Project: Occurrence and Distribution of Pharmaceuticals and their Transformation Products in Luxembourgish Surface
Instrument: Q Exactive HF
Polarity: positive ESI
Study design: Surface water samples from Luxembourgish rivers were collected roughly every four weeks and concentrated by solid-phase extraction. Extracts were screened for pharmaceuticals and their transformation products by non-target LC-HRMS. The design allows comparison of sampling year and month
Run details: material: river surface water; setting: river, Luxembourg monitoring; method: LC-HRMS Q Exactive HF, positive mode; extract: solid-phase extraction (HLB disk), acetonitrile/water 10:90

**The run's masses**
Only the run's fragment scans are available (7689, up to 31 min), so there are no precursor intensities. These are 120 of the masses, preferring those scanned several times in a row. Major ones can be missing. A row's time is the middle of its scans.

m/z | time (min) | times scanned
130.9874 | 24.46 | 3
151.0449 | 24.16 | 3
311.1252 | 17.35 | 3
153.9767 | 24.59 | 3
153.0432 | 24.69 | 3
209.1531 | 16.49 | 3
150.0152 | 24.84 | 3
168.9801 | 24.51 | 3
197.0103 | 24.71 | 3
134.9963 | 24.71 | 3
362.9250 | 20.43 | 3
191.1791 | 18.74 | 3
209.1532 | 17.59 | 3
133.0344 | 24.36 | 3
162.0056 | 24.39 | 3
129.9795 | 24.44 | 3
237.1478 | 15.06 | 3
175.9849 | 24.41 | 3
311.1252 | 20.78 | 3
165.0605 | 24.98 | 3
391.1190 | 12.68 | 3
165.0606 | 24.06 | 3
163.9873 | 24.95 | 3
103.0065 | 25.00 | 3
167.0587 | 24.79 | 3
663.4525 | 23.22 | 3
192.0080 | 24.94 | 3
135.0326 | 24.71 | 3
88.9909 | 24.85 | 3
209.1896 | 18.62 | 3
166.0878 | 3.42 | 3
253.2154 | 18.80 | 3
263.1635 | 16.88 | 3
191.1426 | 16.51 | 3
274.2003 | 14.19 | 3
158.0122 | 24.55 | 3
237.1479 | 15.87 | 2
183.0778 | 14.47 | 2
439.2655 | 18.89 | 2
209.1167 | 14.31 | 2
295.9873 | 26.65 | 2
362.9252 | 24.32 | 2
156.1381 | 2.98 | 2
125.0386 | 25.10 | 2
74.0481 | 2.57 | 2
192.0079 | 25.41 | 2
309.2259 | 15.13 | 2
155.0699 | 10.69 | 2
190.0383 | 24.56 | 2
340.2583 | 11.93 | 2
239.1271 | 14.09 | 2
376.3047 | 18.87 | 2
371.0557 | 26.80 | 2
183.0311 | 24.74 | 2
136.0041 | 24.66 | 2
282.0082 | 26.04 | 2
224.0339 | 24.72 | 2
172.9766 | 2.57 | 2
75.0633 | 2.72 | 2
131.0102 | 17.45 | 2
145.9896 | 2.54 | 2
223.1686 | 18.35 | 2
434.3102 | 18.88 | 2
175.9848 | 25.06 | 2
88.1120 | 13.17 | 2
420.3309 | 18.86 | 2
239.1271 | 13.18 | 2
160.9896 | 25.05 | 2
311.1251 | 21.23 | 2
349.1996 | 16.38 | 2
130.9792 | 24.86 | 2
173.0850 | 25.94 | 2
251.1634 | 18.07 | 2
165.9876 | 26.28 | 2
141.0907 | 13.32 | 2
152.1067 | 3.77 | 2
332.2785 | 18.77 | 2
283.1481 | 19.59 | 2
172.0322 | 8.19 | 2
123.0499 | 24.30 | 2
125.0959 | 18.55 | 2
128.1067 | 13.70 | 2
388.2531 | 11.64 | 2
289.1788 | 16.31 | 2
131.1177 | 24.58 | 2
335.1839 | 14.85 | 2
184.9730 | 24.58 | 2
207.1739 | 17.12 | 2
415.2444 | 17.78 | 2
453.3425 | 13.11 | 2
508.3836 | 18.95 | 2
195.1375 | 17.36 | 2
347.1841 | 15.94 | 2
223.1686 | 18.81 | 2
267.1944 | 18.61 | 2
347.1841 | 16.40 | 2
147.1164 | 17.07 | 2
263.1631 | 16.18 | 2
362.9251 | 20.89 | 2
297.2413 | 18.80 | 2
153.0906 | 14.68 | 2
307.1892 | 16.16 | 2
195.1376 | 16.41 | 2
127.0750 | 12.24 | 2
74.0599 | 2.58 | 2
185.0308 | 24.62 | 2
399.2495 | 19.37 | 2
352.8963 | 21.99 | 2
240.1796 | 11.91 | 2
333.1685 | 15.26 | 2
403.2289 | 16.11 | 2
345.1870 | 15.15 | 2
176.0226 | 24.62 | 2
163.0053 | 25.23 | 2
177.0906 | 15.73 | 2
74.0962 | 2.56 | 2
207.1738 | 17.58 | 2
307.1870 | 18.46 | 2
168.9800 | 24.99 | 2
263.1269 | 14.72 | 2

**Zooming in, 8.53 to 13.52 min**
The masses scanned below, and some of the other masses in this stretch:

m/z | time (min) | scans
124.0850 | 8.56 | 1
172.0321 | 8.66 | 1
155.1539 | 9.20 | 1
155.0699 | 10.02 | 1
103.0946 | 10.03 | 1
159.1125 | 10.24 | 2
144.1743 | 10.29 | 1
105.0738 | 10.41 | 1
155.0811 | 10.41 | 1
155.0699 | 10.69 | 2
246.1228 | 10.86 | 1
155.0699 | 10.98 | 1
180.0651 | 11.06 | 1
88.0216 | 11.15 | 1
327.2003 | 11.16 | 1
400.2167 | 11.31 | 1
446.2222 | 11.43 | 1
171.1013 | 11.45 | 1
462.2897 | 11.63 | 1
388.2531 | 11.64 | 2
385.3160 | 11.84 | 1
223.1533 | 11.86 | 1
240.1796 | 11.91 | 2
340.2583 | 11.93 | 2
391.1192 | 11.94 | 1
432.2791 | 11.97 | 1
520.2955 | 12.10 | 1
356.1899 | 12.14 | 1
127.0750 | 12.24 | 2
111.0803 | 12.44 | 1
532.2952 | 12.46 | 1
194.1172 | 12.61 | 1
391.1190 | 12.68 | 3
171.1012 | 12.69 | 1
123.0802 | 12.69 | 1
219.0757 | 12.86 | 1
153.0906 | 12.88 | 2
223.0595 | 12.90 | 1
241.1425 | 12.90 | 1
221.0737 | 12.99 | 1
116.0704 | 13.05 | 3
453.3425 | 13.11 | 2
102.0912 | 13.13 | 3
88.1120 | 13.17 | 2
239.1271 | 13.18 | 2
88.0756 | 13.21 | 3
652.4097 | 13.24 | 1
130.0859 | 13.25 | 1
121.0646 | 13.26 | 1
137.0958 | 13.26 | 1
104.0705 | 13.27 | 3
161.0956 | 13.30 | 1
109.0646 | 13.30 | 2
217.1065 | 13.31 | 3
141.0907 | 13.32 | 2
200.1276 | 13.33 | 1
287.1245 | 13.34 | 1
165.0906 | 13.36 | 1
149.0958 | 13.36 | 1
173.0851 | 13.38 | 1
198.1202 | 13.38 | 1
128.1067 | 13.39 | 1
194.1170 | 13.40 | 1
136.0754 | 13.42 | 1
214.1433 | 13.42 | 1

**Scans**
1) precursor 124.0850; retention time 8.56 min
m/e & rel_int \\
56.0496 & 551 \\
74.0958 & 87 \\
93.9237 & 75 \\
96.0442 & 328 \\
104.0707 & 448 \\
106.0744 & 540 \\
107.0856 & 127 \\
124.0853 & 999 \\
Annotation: Precursor loses H2O to 106.0744. Low-mass fragments fit 56.0496 C3H6N+. No confident formula. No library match.

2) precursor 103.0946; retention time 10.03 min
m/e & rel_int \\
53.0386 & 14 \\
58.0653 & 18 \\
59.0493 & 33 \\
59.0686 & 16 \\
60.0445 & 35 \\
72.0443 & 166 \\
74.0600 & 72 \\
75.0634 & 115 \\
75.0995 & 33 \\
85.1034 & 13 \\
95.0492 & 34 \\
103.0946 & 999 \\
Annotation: Composition C5H12NO+; not identified further. (p = 0.97) Class: Carboxylic acids and derivatives. What was isolated is the M+1 isotope of that ion.

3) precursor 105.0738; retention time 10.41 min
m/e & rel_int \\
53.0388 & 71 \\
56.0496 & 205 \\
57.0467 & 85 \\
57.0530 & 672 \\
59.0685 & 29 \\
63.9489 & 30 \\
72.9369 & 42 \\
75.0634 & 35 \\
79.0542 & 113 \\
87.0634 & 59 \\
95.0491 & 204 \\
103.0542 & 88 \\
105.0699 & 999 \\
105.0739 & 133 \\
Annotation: Composition C4H10NO2+; not identified further. What was isolated is the M+1 isotope of that ion.

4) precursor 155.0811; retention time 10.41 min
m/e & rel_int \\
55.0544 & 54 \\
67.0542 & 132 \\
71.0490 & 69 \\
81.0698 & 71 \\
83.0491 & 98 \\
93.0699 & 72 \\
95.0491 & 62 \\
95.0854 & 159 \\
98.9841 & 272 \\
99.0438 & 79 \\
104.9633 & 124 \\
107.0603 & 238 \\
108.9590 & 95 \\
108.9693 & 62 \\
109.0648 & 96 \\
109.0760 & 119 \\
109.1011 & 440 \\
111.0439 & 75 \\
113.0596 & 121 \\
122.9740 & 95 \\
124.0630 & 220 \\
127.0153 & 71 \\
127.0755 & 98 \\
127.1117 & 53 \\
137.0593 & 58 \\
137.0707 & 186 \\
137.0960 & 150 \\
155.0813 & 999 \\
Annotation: Ion C7H11N2O2+, likely [M+H]+ of C7H10N2O2; structure open.

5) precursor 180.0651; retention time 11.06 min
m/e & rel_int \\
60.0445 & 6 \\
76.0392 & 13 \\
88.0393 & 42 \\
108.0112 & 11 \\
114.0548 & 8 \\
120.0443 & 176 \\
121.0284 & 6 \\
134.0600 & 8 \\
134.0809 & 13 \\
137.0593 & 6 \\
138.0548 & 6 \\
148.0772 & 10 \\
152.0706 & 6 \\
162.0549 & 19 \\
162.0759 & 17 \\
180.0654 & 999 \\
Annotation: Tentatively N-Acetylanthranilic acid, CC(=O)Nc1ccccc1C(=O)O (C9H9NO3, [M+H]+). (p = 0.62).
Peaks: 180.0654 C9H10NO3+ (precursor) | 162.0549 C9H8NO2+ (loss of H2O) | 134.0600 C8H8NO+ (loss of CH2O2) | 120.0443 C7H6NO+ (loss of C2H4O2) | 114.0548 C5H8NO2+ (loss of C4H2O) | 88.0393 C3H6NO2+ (loss of C6H4O) | 76.0392 C2H6NO2+
Candidates for C9H9NO3 [M+H]+, with the chance of each: N-Acetylanthranilic acid, CC(=O)Nc1ccccc1C(=O)O (62%) | 4-Acetamidobenzoic acid, CC(=O)Nc1ccc(C(=O)O)cc1 (4%) | other (34%)

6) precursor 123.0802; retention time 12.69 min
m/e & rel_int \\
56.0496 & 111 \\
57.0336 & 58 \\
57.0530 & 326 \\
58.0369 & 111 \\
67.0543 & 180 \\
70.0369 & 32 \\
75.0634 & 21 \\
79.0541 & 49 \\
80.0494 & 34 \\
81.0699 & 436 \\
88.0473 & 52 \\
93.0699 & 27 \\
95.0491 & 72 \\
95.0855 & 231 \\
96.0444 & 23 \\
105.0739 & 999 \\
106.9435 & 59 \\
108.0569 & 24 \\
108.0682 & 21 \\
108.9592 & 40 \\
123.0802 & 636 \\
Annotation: Precursor loses CO to 95.0855, C2H2O to 81.0699. Low-mass fragments fit 95.0855 C7H11+, 95.0491 C6H7O+, 81.0699 C6H9+, 67.0543 C5H7+, 57.0336 C3H5O+, 56.0496 C3H6N+. No confident formula. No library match.

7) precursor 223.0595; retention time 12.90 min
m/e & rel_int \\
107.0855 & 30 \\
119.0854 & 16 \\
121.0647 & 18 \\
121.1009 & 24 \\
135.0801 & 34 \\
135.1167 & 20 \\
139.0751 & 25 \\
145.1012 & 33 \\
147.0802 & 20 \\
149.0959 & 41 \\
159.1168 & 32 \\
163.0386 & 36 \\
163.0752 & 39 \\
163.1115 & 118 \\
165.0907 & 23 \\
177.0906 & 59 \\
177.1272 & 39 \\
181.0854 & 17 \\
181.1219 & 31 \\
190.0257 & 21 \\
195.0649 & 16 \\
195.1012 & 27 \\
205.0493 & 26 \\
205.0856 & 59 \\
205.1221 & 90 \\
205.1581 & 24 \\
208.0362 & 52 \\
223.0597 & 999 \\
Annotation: Ion C11H11O5+, likely [M+H]+ of C11H10O5; structure open.

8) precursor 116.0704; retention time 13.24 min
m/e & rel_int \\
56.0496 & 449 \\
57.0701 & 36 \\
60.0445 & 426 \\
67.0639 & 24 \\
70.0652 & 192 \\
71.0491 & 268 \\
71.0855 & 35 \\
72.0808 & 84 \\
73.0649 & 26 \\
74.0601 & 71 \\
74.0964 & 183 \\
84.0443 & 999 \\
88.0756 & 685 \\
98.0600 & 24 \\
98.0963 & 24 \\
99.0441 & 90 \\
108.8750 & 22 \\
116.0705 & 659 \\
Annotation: Composition C5H10NO2+; not identified further. (p = 1.00).
Peaks: 116.0705 C5H10NO2+ (precursor) | 99.0441 C5H7O2+ (loss of NH3) | 88.0756 C4H10NO+ (loss of CO) | 84.0443 C4H6NO+ (loss of CH4O) | 74.0601 C3H8NO+ (loss of C2H2O) | 72.0808 C4H10N+ (loss of CO2) | 71.0491 C4H7O+ (loss of CH3NO) | 70.0652 C4H8N+ (loss of CH2O2) | 60.0445 C2H6NO+ (loss of C3H4O) | 56.0496 C3H6N+ (loss of C2H4O2)

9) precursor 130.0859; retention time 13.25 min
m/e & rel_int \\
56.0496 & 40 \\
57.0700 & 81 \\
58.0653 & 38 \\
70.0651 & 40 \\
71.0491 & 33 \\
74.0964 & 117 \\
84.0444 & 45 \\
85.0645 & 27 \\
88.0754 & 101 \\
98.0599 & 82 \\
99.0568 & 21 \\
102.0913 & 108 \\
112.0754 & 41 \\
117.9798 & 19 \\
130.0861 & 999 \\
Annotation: Composition C6H12NO2+; not identified further. (p = 1.00).
Peaks: 130.0861 C6H12NO2+ (precursor) | 112.0754 C6H10NO+ (loss of H2O) | 102.0913 C5H12NO+ (loss of CO) | 98.0599 C5H8NO+ (loss of CH4O) | 88.0754 C4H10NO+ (loss of C2H2O) | 85.0645 C5H9O+ (loss of CH3NO) | 84.0444 C4H6NO+ (loss of C2H6O) | 74.0964 C4H12N+ (loss of C2O2) | 71.0491 C4H7O+ (loss of C2H5NO) | 70.0651 C4H8N+ (loss of C2H4O2) | 58.0653 C3H8N+ (loss of C3H4O2) | 57.0700 C4H9+ (loss of C2H3NO2) | 56.0496 C3H6N+ (loss of C3H6O2)

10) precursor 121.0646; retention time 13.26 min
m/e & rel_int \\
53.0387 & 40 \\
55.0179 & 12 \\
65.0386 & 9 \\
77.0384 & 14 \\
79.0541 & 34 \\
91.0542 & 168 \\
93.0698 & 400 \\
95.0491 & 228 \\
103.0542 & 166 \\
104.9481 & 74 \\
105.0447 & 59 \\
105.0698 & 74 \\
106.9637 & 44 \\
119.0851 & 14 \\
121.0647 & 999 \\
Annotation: Composition C8H9O+; not identified further. May be an in-source fragment. (p = 1.00).
Peaks: 121.0647 C8H9O+ (precursor) | 103.0542 C8H7+ (loss of H2O) | 95.0491 C6H7O+ (loss of C2H2) | 93.0698 C7H9+ (loss of CO) | 91.0542 C7H7+ (loss of CH2O) | 79.0541 C6H7+ (loss of C2H2O) | 53.0387 C4H5+ (loss of C4H4O)

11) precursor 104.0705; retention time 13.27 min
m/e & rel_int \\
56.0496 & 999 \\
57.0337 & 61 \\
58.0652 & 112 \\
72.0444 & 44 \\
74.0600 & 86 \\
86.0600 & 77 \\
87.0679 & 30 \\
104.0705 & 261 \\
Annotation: Composition C4H10NO2+; not identified further. May be an in-source fragment. (p = 1.00).
Peaks: 104.0705 C4H10NO2+ (precursor) | 86.0600 C4H8NO+ (loss of H2O) | 74.0600 C3H8NO+ (loss of CH2O) | 72.0444 C3H6NO+ (loss of CH4O) | 58.0652 C3H8N+ (loss of CH2O2) | 57.0337 C3H5O+ (loss of CH5NO) | 56.0496 C3H6N+ (loss of CH4O2)

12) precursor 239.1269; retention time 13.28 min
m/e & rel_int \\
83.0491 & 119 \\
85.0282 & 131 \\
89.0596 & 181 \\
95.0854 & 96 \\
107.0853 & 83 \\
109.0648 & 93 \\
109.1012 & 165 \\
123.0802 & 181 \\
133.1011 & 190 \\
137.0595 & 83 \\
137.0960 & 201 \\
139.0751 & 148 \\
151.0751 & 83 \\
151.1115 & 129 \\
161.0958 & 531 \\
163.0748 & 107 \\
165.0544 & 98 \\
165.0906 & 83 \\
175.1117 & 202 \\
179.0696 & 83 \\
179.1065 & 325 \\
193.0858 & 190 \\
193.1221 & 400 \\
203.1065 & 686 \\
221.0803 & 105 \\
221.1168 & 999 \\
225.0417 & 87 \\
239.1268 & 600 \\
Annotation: Ion C13H19O4+, likely [M+H]+ of C13H18O4; structure open. (p = 0.81).
Peaks: 239.1268 C13H19O4+ (precursor) | 221.1168 C13H17O3+ (loss of H2O) | 203.1065 C13H15O2+ (loss of 2 H2O) | 193.1221 C12H17O2+ (loss of CH2O2) | 193.0858 C11H13O3+ (loss of C2H6O) | 179.1065 C11H15O2+ (loss of C2H4O2) | 179.0696 C10H11O3+ (loss of C3H8O) | 175.1117 C12H15O+ (loss of CH2O2 + H2O) | 165.0906 C10H13O2+ (loss of C3H6O2) | 165.0544 C9H9O3+ (loss of C4H10O) | 163.0748 C10H11O2+ (loss of C3H8O2) | 161.0958 C11H13O+ (loss of C2H6O3) | 151.1115 C10H15O+ (loss of C3H4O3) | 151.0751 C9H11O2+ (loss of C4H8O2) | 139.0751 C8H11O2+ | 137.0960 C9H13O+ | 137.0595 C8H9O2+ | 133.1011 C10H13+ | 123.0802 C8H11O+ | 109.1012 C8H13+ | 109.0648 C7H9O+ | 107.0853 C8H11+ | 95.0854 C7H11+ | 89.0596 C4H9O2+ | 85.0282 C4H5O2+ | 83.0491 C5H7O+

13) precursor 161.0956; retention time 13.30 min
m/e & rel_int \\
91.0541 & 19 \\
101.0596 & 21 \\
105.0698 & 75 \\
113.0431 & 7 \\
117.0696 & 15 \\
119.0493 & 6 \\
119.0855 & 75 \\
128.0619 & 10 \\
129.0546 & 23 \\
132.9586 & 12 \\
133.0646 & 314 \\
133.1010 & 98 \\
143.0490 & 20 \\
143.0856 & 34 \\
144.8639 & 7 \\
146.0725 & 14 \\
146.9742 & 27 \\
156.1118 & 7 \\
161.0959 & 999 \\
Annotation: Composition C11H13O+; not identified further. (p = 1.00).
Peaks: 161.0959 C11H13O+ (precursor) | 143.0856 C11H11+ (loss of H2O) | 133.1010 C10H13+ (loss of CO) | 133.0646 C9H9O+ (loss of C2H4) | 119.0855 C9H11+ (loss of C2H2O) | 117.0696 C9H9+ (loss of C2H4O) | 105.0698 C8H9+ (loss of C3H4O) | 91.0541 C7H7+ (loss of C4H6O)

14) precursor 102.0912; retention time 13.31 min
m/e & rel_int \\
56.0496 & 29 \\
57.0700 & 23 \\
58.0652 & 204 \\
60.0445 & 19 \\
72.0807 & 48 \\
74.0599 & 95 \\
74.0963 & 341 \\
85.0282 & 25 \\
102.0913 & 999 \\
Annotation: Composition C5H12NO+; not identified further. (p = 1.00).
Peaks: 102.0913 C5H12NO+ (precursor) | 74.0963 C4H12N+ (loss of CO) | 74.0599 C3H8NO+ (loss of C2H4) | 72.0807 C4H10N+ (loss of CH2O) | 60.0445 C2H6NO+ (loss of C3H6) | 58.0652 C3H8N+ (loss of C2H4O) | 57.0700 C4H9+ (loss of CH3NO) | 56.0496 C3H6N+ (loss of C2H6O)

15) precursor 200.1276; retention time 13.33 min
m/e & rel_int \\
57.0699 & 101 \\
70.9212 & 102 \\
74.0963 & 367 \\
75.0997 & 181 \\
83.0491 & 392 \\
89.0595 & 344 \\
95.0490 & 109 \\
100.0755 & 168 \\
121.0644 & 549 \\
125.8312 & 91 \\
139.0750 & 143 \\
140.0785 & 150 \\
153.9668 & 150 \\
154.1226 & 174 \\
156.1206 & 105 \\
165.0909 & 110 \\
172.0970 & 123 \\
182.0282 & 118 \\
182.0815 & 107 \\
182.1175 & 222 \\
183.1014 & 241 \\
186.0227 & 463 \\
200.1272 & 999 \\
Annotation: Composition C10H18NO3+; not identified further. (p = 1.00).
Peaks: 200.1272 C10H18NO3+ (precursor) | 183.1014 C10H15O3+ (loss of NH3) | 182.1175 C10H16NO2+ (loss of H2O) | 172.0970 C8H14NO3+ (loss of C2H4) | 165.0909 C10H13O2+ (loss of H2O + NH3) | 154.1226 C9H16NO+ (loss of CH2O2) | 139.0750 C8H11O2+ (loss of C2H7NO) | 121.0644 C8H9O+ | 95.0490 C6H7O+ | 89.0595 C4H9O2+ | 83.0491 C5H7O+ | 57.0699 C4H9+

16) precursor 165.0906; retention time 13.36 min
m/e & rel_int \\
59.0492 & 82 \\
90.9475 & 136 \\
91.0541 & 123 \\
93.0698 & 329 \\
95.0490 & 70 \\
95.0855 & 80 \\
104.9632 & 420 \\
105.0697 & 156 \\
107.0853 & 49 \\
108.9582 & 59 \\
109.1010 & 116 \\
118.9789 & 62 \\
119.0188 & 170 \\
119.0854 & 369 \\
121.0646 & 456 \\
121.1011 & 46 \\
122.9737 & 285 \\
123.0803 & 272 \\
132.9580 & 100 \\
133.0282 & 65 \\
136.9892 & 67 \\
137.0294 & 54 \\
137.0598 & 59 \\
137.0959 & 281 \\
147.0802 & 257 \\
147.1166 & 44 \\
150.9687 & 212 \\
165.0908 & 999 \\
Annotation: Composition C10H13O2+; not identified further. May be an in-source fragment. (p = 0.99).
Peaks: 165.0908 C10H13O2+ (precursor) | 147.0802 C10H11O+ (loss of H2O) | 137.0959 C9H13O+ (loss of CO) | 137.0598 C8H9O2+ (loss of C2H4) | 123.0803 C8H11O+ (loss of C2H2O) | 121.1011 C9H13+ (loss of CO2) | 121.0646 C8H9O+ (loss of C2H4O) | 119.0854 C9H11+ (loss of CH2O2) | 109.1010 C8H13+ (loss of C2O2) | 107.0853 C8H11+ (loss of C2H2O2) | 105.0697 C8H9+ (loss of C2H4O2) | 95.0855 C7H11+ (loss of C3H2O2) | 95.0490 C6H7O+ (loss of C4H6O) | 93.0698 C7H9+ (loss of C3H4O2) | 91.0541 C7H7+ (loss of C3H6O2) | 59.0492 C3H7O+

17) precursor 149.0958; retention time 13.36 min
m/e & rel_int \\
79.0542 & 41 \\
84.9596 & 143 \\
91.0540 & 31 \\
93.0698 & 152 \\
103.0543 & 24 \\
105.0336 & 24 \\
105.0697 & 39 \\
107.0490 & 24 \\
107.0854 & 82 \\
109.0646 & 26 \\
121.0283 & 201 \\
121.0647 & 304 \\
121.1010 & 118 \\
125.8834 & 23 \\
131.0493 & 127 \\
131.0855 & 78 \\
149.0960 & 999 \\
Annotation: Composition C10H13O+; not identified further. (p = 1.00).
Peaks: 149.0960 C10H13O+ (precursor) | 131.0855 C10H11+ (loss of H2O) | 121.1010 C9H13+ (loss of CO) | 121.0647 C8H9O+ (loss of C2H4) | 109.0646 C7H9O+ (loss of C3H4) | 107.0854 C8H11+ (loss of C2H2O) | 107.0490 C7H7O+ (loss of C3H6) | 105.0697 C8H9+ (loss of C2H4O) | 105.0336 C7H5O+ (loss of C3H8) | 103.0543 C8H7+ (loss of C2H6O) | 93.0698 C7H9+ (loss of C3H4O) | 91.0540 C7H7+ (loss of C3H6O) | 79.0542 C6H7+ (loss of C4H6O)

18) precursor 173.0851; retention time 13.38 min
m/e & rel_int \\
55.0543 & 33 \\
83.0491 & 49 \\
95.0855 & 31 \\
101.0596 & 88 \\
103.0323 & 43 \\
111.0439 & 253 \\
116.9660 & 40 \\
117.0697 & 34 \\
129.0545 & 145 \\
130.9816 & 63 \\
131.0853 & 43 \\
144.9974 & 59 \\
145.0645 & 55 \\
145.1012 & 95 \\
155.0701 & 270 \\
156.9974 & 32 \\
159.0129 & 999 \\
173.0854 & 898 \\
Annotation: No confident formula. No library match.

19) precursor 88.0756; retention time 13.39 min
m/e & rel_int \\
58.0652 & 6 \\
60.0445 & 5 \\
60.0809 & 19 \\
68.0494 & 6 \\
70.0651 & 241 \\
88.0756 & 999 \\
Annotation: Composition C4H10NO+; not identified further. (p = 1.00).
Peaks: 88.0756 C4H10NO+ (precursor) | 70.0651 C4H8N+ (loss of H2O) | 60.0809 C3H10N+ (loss of CO)

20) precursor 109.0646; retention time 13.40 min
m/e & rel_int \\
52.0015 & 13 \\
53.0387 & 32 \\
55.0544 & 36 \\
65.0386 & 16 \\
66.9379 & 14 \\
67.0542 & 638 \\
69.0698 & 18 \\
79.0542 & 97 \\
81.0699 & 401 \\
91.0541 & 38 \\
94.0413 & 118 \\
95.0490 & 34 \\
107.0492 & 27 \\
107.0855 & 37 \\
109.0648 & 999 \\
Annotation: Composition C7H9O+; not identified further. (p = 1.00).
Peaks: 109.0648 C7H9O+ (precursor) | 95.0490 C6H7O+ (loss of CH2) | 94.0413 C6H6O+• | 91.0541 C7H7+ (loss of H2O) | 81.0699 C6H9+ (loss of CO) | 79.0542 C6H7+ (loss of CH2O) | 67.0542 C5H7+ (loss of C2H2O) | 55.0544 C4H7+ (loss of C3H2O) | 53.0387 C4H5+ (loss of C3H4O)

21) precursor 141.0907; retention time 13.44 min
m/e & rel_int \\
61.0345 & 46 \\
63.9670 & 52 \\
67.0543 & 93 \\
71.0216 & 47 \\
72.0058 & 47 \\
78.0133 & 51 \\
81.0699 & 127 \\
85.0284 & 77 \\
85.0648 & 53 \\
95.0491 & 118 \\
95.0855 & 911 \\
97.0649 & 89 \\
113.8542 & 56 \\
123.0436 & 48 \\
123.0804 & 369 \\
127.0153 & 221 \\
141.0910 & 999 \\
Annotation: Composition C8H13O2+; not identified further. (p = 1.00).
Peaks: 141.0910 C8H13O2+ (precursor) | 123.0804 C8H11O+ (loss of H2O) | 97.0649 C6H9O+ (loss of C2H4O) | 95.0855 C7H11+ (loss of CH2O2) | 95.0491 C6H7O+ (loss of C2H6O) | 85.0648 C5H9O+ (loss of C3H4O) | 85.0284 C4H5O2+ (loss of C4H8) | 81.0699 C6H9+ (loss of C2H4O2) | 67.0543 C5H7+ (loss of C3H6O2)

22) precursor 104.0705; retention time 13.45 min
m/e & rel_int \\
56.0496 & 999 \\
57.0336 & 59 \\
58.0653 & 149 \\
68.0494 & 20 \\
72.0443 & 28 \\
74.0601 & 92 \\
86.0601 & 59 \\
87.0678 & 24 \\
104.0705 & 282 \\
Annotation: Composition C4H10NO2+; not identified further. May be an in-source fragment. (p = 1.00).
Peaks: 104.0705 C4H10NO2+ (precursor) | 86.0601 C4H8NO+ (loss of H2O) | 74.0601 C3H8NO+ (loss of CH2O) | 58.0653 C3H8N+ (loss of CH2O2) | 57.0336 C3H5O+ (loss of CH5NO) | 56.0496 C3H6N+ (loss of CH4O2)

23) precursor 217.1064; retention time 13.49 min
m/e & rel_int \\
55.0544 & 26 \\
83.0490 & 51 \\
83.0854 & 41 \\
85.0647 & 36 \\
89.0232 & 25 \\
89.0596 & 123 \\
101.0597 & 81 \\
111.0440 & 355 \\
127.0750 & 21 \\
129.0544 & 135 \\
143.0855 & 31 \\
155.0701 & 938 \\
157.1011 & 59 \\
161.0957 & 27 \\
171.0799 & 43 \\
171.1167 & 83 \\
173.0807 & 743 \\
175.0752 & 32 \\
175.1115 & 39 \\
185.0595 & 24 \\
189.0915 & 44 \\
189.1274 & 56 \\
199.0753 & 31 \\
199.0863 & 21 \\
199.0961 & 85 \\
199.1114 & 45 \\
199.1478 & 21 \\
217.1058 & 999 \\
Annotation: Tentatively Lactone G (AA-DEG), O=C1CCCCC(=O)OCCOCCO1 or a related isomer (C10H16O5, [M+H]+). (p = 0.60).
Peaks: 217.1058 C10H17O5+ (precursor) | 199.0961 C10H15O4+ (loss of H2O) | 173.0807 C8H13O4+ (loss of C2H4O) | 155.0701 C8H11O3+ (loss of C2H6O2) | 129.0544 C6H9O3+ (loss of C4H8O2) | 111.0440 C6H7O2+ | 101.0597 C5H9O2+ | 89.0596 C4H9O2+ | 83.0854 C6H11+ | 83.0490 C5H7O+
Candidates for C10H16O5 [M+H]+, with the chance of each: Lactone G (AA-DEG), O=C1CCCCC(=O)OCCOCCO1 (46%) | other (54%)

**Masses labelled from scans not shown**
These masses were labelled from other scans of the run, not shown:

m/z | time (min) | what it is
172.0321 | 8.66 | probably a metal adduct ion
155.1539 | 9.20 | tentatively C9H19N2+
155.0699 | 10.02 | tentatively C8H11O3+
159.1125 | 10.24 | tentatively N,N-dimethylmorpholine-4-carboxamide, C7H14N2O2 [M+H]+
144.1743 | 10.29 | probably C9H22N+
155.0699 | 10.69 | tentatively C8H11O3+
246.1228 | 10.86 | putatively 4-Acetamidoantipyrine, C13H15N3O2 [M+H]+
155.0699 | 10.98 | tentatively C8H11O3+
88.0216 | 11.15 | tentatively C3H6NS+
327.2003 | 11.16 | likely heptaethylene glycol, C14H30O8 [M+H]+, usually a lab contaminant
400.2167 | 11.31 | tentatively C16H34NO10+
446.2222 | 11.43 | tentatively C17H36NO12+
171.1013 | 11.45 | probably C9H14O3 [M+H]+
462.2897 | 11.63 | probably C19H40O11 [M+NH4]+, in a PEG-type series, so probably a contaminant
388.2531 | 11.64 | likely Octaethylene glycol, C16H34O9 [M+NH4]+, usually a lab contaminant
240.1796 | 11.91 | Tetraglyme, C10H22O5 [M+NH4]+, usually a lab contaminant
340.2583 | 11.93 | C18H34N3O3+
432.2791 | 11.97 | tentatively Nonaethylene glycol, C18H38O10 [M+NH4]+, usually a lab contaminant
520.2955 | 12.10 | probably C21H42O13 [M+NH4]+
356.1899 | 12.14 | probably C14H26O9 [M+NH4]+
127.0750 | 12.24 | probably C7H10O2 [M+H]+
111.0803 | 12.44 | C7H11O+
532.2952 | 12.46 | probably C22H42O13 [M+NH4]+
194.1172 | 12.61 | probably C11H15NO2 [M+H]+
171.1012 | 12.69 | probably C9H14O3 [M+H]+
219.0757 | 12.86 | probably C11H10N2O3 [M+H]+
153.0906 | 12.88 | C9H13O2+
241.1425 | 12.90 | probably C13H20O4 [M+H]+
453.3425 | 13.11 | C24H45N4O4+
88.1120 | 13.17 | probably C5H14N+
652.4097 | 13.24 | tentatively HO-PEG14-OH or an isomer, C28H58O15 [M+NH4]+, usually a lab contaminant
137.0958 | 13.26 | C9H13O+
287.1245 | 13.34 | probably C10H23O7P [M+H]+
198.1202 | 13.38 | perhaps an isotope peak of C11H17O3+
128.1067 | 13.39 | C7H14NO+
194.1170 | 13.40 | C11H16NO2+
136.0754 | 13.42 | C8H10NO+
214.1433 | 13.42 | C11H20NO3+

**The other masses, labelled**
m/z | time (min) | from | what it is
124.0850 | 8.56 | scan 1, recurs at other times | unknown (perhaps background, or a peak's tail)
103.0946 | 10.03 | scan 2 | perhaps an isotope peak of C5H12NO+
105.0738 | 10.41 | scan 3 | perhaps an isotope peak of C4H10NO2+
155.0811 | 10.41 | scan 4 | probably C7H10N2O2 [M+H]+
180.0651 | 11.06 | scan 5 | tentatively N-Acetylanthranilic acid, C9H9NO3 [M+H]+
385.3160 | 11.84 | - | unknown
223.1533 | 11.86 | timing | probably [M+H]+ of the molecule that gives 240.1796 (Tetraglyme), usually a lab contaminant
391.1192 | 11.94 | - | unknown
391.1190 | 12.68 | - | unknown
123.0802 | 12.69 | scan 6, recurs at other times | unknown (perhaps background, or a peak's tail)
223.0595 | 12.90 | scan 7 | probably C11H10O5 [M+H]+
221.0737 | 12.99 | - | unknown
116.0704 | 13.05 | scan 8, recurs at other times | C5H10NO2+ (perhaps background, or a peak's tail)
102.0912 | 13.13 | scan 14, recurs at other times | C5H12NO+ (perhaps background, or a peak's tail)
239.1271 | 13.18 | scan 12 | probably C13H18O4 [M+H]+
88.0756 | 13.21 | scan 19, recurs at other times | C4H10NO+ (perhaps background, or a peak's tail)
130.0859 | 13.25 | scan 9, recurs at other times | C6H12NO2+ (perhaps background, or a peak's tail)
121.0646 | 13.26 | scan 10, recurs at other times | C8H9O+ (perhaps background, or a peak's tail)
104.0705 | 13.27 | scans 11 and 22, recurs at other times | C4H10NO2+ (perhaps background, or a peak's tail)
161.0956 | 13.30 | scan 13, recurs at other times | C11H13O+ (perhaps background, or a peak's tail)
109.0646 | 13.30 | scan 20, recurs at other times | C7H9O+ (perhaps background, or a peak's tail)
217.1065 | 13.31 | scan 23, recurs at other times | tentatively Lactone G (AA-DEG) or an isomer, C10H16O5 [M+H]+, usually a lab contaminant (perhaps background, or a peak's tail)
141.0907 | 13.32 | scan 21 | C8H13O2+
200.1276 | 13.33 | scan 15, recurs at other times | C10H18NO3+ (perhaps background, or a peak's tail)
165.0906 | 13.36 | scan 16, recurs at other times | C10H13O2+ (perhaps background, or a peak's tail)
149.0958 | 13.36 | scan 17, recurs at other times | C10H13O+ (perhaps background, or a peak's tail)
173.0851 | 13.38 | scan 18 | unknown

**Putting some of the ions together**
- At 11.91 min, 2 masses probably come from one molecule, Tetraglyme (C10H22O5), usually a lab contaminant: 240.1796 [M+NH4]+ and 223.1533 [M+H]+.